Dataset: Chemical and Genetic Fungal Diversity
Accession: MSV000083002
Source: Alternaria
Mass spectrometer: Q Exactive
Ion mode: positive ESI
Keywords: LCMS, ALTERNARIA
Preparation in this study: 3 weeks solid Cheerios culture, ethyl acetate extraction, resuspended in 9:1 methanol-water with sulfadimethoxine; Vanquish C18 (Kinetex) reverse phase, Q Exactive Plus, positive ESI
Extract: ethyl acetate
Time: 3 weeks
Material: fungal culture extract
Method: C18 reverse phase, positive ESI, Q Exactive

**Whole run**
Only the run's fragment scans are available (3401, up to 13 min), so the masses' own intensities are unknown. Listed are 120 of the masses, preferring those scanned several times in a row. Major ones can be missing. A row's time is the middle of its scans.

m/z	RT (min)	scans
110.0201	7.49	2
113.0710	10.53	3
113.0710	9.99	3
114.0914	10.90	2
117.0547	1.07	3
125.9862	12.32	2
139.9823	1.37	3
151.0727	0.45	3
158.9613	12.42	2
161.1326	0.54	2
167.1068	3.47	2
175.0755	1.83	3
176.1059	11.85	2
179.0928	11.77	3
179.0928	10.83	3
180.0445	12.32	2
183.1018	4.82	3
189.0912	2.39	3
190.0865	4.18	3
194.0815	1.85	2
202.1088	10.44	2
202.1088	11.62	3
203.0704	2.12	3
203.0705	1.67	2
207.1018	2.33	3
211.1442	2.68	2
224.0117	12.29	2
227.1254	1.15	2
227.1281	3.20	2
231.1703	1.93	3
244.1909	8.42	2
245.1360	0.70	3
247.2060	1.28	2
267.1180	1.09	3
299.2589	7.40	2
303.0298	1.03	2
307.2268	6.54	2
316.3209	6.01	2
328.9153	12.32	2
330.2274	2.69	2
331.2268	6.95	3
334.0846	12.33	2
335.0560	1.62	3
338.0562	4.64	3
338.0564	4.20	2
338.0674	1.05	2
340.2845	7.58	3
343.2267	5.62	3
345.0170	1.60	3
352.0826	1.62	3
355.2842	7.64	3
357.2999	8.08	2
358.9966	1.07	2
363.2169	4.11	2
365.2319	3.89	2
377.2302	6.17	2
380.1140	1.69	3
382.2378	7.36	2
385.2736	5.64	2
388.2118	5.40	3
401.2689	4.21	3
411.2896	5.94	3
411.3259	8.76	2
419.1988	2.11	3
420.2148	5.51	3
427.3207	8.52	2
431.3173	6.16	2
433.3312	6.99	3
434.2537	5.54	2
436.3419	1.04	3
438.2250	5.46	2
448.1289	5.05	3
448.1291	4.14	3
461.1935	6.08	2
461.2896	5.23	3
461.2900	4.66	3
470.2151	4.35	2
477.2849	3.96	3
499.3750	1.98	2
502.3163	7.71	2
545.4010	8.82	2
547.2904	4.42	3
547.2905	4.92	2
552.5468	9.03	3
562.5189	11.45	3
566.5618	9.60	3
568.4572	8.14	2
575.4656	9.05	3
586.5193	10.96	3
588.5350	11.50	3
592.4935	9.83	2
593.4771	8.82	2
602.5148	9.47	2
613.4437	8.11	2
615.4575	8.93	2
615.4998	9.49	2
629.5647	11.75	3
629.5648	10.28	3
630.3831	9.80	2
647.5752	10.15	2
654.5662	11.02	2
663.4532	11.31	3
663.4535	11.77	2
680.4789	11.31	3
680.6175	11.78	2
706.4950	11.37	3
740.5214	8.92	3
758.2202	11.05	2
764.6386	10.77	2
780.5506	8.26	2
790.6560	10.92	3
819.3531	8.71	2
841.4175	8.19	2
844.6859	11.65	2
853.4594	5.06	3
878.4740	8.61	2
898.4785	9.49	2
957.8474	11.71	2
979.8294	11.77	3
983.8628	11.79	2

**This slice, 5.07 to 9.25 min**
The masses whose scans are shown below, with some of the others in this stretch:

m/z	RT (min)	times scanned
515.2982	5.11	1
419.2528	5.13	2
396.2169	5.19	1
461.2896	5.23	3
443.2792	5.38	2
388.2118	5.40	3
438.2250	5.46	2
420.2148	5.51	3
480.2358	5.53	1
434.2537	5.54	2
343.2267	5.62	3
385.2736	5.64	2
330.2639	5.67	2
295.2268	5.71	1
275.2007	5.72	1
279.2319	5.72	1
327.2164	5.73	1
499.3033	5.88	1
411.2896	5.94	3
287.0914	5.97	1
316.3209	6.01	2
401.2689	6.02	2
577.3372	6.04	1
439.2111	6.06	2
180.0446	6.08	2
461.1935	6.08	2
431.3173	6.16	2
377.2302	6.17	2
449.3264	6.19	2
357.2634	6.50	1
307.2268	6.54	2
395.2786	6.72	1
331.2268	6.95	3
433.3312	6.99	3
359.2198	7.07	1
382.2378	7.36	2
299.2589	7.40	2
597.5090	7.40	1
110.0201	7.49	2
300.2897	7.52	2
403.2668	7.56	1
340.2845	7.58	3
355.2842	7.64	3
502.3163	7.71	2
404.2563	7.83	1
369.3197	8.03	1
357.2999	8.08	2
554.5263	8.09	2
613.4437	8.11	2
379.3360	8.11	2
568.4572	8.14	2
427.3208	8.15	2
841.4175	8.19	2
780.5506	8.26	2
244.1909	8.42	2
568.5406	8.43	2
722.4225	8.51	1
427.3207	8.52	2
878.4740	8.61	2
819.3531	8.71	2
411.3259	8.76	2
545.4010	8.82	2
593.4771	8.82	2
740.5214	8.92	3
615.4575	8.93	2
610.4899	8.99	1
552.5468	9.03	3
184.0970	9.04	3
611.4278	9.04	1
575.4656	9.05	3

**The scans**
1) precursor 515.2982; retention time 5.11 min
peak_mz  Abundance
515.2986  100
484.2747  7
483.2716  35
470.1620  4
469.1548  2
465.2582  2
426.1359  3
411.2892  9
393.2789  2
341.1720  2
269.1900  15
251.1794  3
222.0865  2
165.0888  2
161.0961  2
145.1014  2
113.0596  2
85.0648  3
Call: C28H44NaO7+; most likely C28H44O7 as [M+Na]+. No structure assigned. (p = 0.92)

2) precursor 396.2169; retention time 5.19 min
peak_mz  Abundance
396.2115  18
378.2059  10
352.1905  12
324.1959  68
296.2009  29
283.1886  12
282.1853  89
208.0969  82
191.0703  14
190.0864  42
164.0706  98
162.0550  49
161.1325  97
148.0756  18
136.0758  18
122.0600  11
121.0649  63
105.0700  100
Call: Ion formula probably C24H30NO4+. (p = 0.56)

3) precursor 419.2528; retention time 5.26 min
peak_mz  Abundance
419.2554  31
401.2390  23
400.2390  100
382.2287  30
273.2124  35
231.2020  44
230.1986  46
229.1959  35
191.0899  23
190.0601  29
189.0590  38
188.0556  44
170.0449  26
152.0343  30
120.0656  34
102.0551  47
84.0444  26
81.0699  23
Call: Fragments with one fitting formula: 170.0449 C7H8NO4+, 120.0656 C4H10NO3+, 102.0551 C4H8NO2+, 84.0444 C4H6NO+, 81.0699 C6H9+. Possible markers: 84.0444 (glutamate or glutamine fragment).

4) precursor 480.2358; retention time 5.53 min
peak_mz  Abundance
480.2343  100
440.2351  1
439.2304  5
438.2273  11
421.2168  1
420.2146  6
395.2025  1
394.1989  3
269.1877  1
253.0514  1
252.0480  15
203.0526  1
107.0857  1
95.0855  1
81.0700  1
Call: C26H35NNaO6+; most likely C26H35NO6 as [M+Na]+. No structure assigned. (p = 0.94)

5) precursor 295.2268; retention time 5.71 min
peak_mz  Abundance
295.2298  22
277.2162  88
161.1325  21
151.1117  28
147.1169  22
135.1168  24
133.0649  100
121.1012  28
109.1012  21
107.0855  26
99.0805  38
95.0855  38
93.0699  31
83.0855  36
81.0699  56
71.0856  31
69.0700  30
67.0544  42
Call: Ion formula C18H31O3+; adduct and structure open. (p = 1.00)

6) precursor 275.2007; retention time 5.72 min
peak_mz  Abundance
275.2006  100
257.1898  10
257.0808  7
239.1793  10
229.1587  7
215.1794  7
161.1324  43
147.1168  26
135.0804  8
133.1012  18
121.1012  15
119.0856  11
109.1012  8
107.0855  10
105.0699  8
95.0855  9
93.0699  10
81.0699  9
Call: Ion formula C18H27O2+; adduct and structure open. (p = 1.00)

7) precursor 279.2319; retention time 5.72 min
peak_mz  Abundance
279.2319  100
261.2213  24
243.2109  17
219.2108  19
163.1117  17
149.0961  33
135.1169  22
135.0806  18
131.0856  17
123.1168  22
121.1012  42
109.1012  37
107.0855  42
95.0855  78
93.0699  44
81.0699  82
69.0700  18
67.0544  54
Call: Ion formula C18H31O2+; adduct and structure open. (p = 1.00)

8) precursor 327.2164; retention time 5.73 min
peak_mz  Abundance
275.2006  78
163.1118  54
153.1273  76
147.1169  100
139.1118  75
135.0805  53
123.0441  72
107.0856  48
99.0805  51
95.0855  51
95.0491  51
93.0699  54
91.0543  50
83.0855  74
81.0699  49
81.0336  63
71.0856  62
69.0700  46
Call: C18H31O5+; most likely C18H30O5 as [M+H]+. No structure assigned. (p = 0.81)

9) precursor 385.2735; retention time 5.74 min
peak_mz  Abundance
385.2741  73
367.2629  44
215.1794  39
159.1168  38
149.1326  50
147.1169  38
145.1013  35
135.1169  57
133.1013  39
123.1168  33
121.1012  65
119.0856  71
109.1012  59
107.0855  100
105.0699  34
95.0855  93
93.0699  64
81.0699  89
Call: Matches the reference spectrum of terpestacin. Formula C25H38O4, ion [M+H-H2O]+, structure CC1=CCC2(C)C(=O)C(O)=C(C(C)CO)C2CC=C(C)C(O)CCC(C)=CCC1.

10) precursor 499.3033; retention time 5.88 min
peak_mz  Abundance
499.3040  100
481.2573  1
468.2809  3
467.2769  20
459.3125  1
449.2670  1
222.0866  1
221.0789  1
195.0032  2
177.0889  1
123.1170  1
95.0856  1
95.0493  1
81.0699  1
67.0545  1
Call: C28H44NaO6+; most likely C28H44O6 as [M+Na]+. No structure assigned. (p = 0.97)

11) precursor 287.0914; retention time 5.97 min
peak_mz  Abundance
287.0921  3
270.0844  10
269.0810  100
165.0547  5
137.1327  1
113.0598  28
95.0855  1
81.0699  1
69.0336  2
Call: C16H15O5+; most likely C16H14O5 as [M+H]+. No structure assigned. (p = 0.95)

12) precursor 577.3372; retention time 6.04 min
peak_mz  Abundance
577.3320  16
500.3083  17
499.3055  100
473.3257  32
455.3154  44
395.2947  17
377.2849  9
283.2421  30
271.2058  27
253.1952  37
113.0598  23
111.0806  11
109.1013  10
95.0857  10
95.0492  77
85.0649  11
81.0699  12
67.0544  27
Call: Ion formula C32H49O9+; adduct and structure open. (p = 0.96)

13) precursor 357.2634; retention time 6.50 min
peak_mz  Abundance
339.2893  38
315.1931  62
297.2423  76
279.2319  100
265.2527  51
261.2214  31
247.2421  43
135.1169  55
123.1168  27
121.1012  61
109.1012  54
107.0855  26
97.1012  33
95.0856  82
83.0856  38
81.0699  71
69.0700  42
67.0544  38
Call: Ion formula C20H37O5+; adduct and structure open. (p = 1.00)

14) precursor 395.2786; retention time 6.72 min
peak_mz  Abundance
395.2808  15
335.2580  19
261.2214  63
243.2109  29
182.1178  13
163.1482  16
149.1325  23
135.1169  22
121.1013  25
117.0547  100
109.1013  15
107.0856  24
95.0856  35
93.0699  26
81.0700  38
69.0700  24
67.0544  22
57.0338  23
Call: Ion formula C23H39O5+; adduct and structure open. (p = 0.98)

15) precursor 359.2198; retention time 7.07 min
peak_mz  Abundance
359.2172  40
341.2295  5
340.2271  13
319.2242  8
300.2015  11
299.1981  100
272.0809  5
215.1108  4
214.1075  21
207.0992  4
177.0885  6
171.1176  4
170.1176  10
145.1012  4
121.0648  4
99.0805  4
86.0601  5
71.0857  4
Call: C20H32NaO4+; most likely C20H32O4 as [M+Na]+. No structure assigned. (p = 0.95).
Structure candidates for C20H32O4 [M+Na]+, most likely first:
- 8-acetyloxyoctadeca-9,12,15-trienoic acid, CCC=CCC=CCC=CC(CCCCCCC(=O)O)OC(C)=O 0.15
- CC(=O)OC1(C)CCC2C3CCC(CC(=O)O)C(C)C3CCC21C 0.08
- 9-acetyloxyoctadeca-10,12,15-trienoic acid, CCC=CCC=CC=CC(CCCCCCCC(=O)O)OC(C)=O 0.08
- CC(=O)OC1CC(C)C2(CCCC(=O)O2)C2(C)CCCC(C)(C)C12 0.04
- not listed 0.65

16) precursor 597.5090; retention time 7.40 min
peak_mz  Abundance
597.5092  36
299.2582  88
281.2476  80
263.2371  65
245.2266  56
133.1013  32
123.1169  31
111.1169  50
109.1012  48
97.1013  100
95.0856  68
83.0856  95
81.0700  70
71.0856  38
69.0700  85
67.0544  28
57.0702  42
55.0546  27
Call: Ion formula C36H69O6+; adduct and structure open. (p = 0.92) Class: Fatty Acyls.

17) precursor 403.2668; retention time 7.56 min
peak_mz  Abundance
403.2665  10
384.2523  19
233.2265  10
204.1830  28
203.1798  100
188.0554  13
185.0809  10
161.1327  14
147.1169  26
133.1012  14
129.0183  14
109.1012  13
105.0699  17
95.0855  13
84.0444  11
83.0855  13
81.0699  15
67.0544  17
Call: Ion C17H35N6O5+; neutral C17H34N6O5, RDBE 4; structure open.

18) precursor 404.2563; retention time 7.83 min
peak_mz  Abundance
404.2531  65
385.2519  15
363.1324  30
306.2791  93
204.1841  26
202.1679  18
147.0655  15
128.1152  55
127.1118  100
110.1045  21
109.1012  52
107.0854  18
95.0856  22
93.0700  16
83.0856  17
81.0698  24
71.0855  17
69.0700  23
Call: Precursor loses H3PO4 to 306.2791. Fragments with one fitting formula: 127.1118 C8H15O+, 109.1012 C8H13+, 95.0856 C7H11+, 81.0698 C6H9+, 69.0700 C5H9+.

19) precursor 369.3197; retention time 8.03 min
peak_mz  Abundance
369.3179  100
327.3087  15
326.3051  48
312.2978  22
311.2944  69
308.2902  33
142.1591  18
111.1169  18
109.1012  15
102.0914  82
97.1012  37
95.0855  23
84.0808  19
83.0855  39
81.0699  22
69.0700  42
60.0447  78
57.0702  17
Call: Ion formula probably C22H42NO3+. The selected precursor is its M+1 isotope peak. (p = 0.80)

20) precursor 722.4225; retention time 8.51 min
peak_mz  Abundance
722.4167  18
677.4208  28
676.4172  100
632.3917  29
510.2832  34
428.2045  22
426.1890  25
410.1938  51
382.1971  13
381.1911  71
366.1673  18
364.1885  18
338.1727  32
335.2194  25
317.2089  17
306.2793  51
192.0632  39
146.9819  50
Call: Precursor loses CH2O2 to 676.4172.

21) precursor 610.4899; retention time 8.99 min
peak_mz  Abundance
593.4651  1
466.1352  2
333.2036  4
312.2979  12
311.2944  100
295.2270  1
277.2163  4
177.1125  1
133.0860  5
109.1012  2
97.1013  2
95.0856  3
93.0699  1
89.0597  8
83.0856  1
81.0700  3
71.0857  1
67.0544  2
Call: [M+NH4]+ of C32H64O9; a weak lead is CCCCCCCCCCCCCCCCCC(=O)OCCOCCOCCOCCOCCOCCOCCO or something close to it. (p = 0.67)

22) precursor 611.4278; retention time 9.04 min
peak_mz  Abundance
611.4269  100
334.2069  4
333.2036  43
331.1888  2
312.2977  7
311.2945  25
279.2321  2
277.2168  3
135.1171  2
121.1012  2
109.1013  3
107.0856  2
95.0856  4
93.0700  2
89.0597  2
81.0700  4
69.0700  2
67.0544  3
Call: Ion formula C36H60NaO6+; adduct and structure open. Another ion of the same compound would help confirm this. (p = 0.94)

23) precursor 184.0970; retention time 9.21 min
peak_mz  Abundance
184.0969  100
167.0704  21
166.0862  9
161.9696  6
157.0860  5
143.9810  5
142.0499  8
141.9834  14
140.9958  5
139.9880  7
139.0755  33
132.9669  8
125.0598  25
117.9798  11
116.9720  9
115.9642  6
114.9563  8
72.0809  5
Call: Ion formula C9H14NO3+; adduct and structure open. (p = 0.99).
Structure candidates for C9H13NO3 [M+H]+, most likely first:
- 3-Aipta, CC(=O)C1=C(O)C(C(C)C)NC1=O 0.10
- not listed 0.90

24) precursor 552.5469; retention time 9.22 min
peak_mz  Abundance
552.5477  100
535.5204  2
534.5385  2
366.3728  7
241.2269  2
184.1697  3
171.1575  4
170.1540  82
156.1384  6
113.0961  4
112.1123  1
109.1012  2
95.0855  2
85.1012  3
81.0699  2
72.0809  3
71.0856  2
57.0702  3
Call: C34H70N3O2+; most likely C34H69N3O2 as [M+H]+. No structure assigned. (p = 0.80).
Structure candidates for C34H69N3O2 [M+H]+, most likely first:
- CCCCCCCCCCCCCCCCCCCC(=O)NCCCCNCCCNC(=O)CCCCCC (in silico) 0.12
- not listed 0.88

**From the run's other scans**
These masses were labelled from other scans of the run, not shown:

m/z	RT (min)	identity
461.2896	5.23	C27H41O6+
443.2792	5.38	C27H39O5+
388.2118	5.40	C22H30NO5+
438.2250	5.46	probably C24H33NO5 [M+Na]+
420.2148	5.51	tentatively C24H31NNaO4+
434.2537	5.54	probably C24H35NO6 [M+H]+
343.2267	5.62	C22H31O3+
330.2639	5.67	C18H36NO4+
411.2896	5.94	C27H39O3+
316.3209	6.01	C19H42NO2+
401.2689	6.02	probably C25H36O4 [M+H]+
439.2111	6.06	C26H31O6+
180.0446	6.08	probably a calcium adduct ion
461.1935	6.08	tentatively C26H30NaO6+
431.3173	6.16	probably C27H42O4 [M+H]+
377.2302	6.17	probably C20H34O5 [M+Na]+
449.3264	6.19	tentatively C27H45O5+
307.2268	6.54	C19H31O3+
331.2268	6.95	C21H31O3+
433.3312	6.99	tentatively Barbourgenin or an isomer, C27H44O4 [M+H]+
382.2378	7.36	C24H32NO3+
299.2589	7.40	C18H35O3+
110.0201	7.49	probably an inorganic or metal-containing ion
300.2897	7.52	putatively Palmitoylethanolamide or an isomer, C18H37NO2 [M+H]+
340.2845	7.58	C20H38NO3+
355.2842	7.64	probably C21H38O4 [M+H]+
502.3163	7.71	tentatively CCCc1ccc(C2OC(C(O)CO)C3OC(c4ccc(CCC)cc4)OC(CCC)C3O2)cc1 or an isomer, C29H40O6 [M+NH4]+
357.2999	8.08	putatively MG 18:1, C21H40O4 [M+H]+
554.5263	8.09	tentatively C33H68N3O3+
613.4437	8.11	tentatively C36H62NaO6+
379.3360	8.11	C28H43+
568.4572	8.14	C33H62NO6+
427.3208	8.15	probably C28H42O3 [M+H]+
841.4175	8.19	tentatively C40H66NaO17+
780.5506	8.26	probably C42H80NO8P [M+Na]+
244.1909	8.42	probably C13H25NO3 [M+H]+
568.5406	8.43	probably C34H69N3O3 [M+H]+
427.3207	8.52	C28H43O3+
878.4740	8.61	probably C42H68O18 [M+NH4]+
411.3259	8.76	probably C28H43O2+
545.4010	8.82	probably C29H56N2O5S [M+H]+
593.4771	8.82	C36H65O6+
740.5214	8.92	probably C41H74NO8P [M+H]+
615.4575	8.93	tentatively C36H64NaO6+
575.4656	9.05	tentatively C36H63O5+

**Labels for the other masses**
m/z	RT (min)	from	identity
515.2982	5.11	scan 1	probably C28H44O7 [M+Na]+
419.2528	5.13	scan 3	unassigned
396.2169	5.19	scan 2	tentatively C24H30NO4+
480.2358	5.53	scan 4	probably C26H35NO6 [M+Na]+
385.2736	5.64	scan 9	putatively terpestacin, C25H38O4 [M+H-H2O]+
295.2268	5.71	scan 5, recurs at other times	C18H31O3+ (perhaps background, or a peak's tail)
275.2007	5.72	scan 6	C18H27O2+
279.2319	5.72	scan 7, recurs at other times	C18H31O2+ (perhaps background, or a peak's tail)
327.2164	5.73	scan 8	probably C18H30O5 [M+H]+
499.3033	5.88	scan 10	probably C28H44O6 [M+Na]+
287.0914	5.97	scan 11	probably C16H14O5 [M+H]+
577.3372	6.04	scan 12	C32H49O9+
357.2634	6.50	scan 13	C20H37O5+
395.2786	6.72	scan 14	C23H39O5+
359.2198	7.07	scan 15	probably C20H32O4 [M+Na]+
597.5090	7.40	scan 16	C36H69O6+
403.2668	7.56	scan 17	C17H35N6O5+
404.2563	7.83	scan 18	unassigned
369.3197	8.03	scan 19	perhaps an isotope peak of C22H42NO3+
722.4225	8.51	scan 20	unassigned
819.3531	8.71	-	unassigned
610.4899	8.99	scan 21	tentatively CCCCCCCCCCCCCCCCCC(=O)OCCOCCOCCOCCOCCOCCOCCO or an isomer, C32H64O9 [M+NH4]+, usually a lab contaminant
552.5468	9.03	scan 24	probably C34H69N3O2 [M+H]+
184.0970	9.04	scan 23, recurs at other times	C9H14NO3+ (perhaps background, or a peak's tail)
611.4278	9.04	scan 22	probably C36H60NaO6+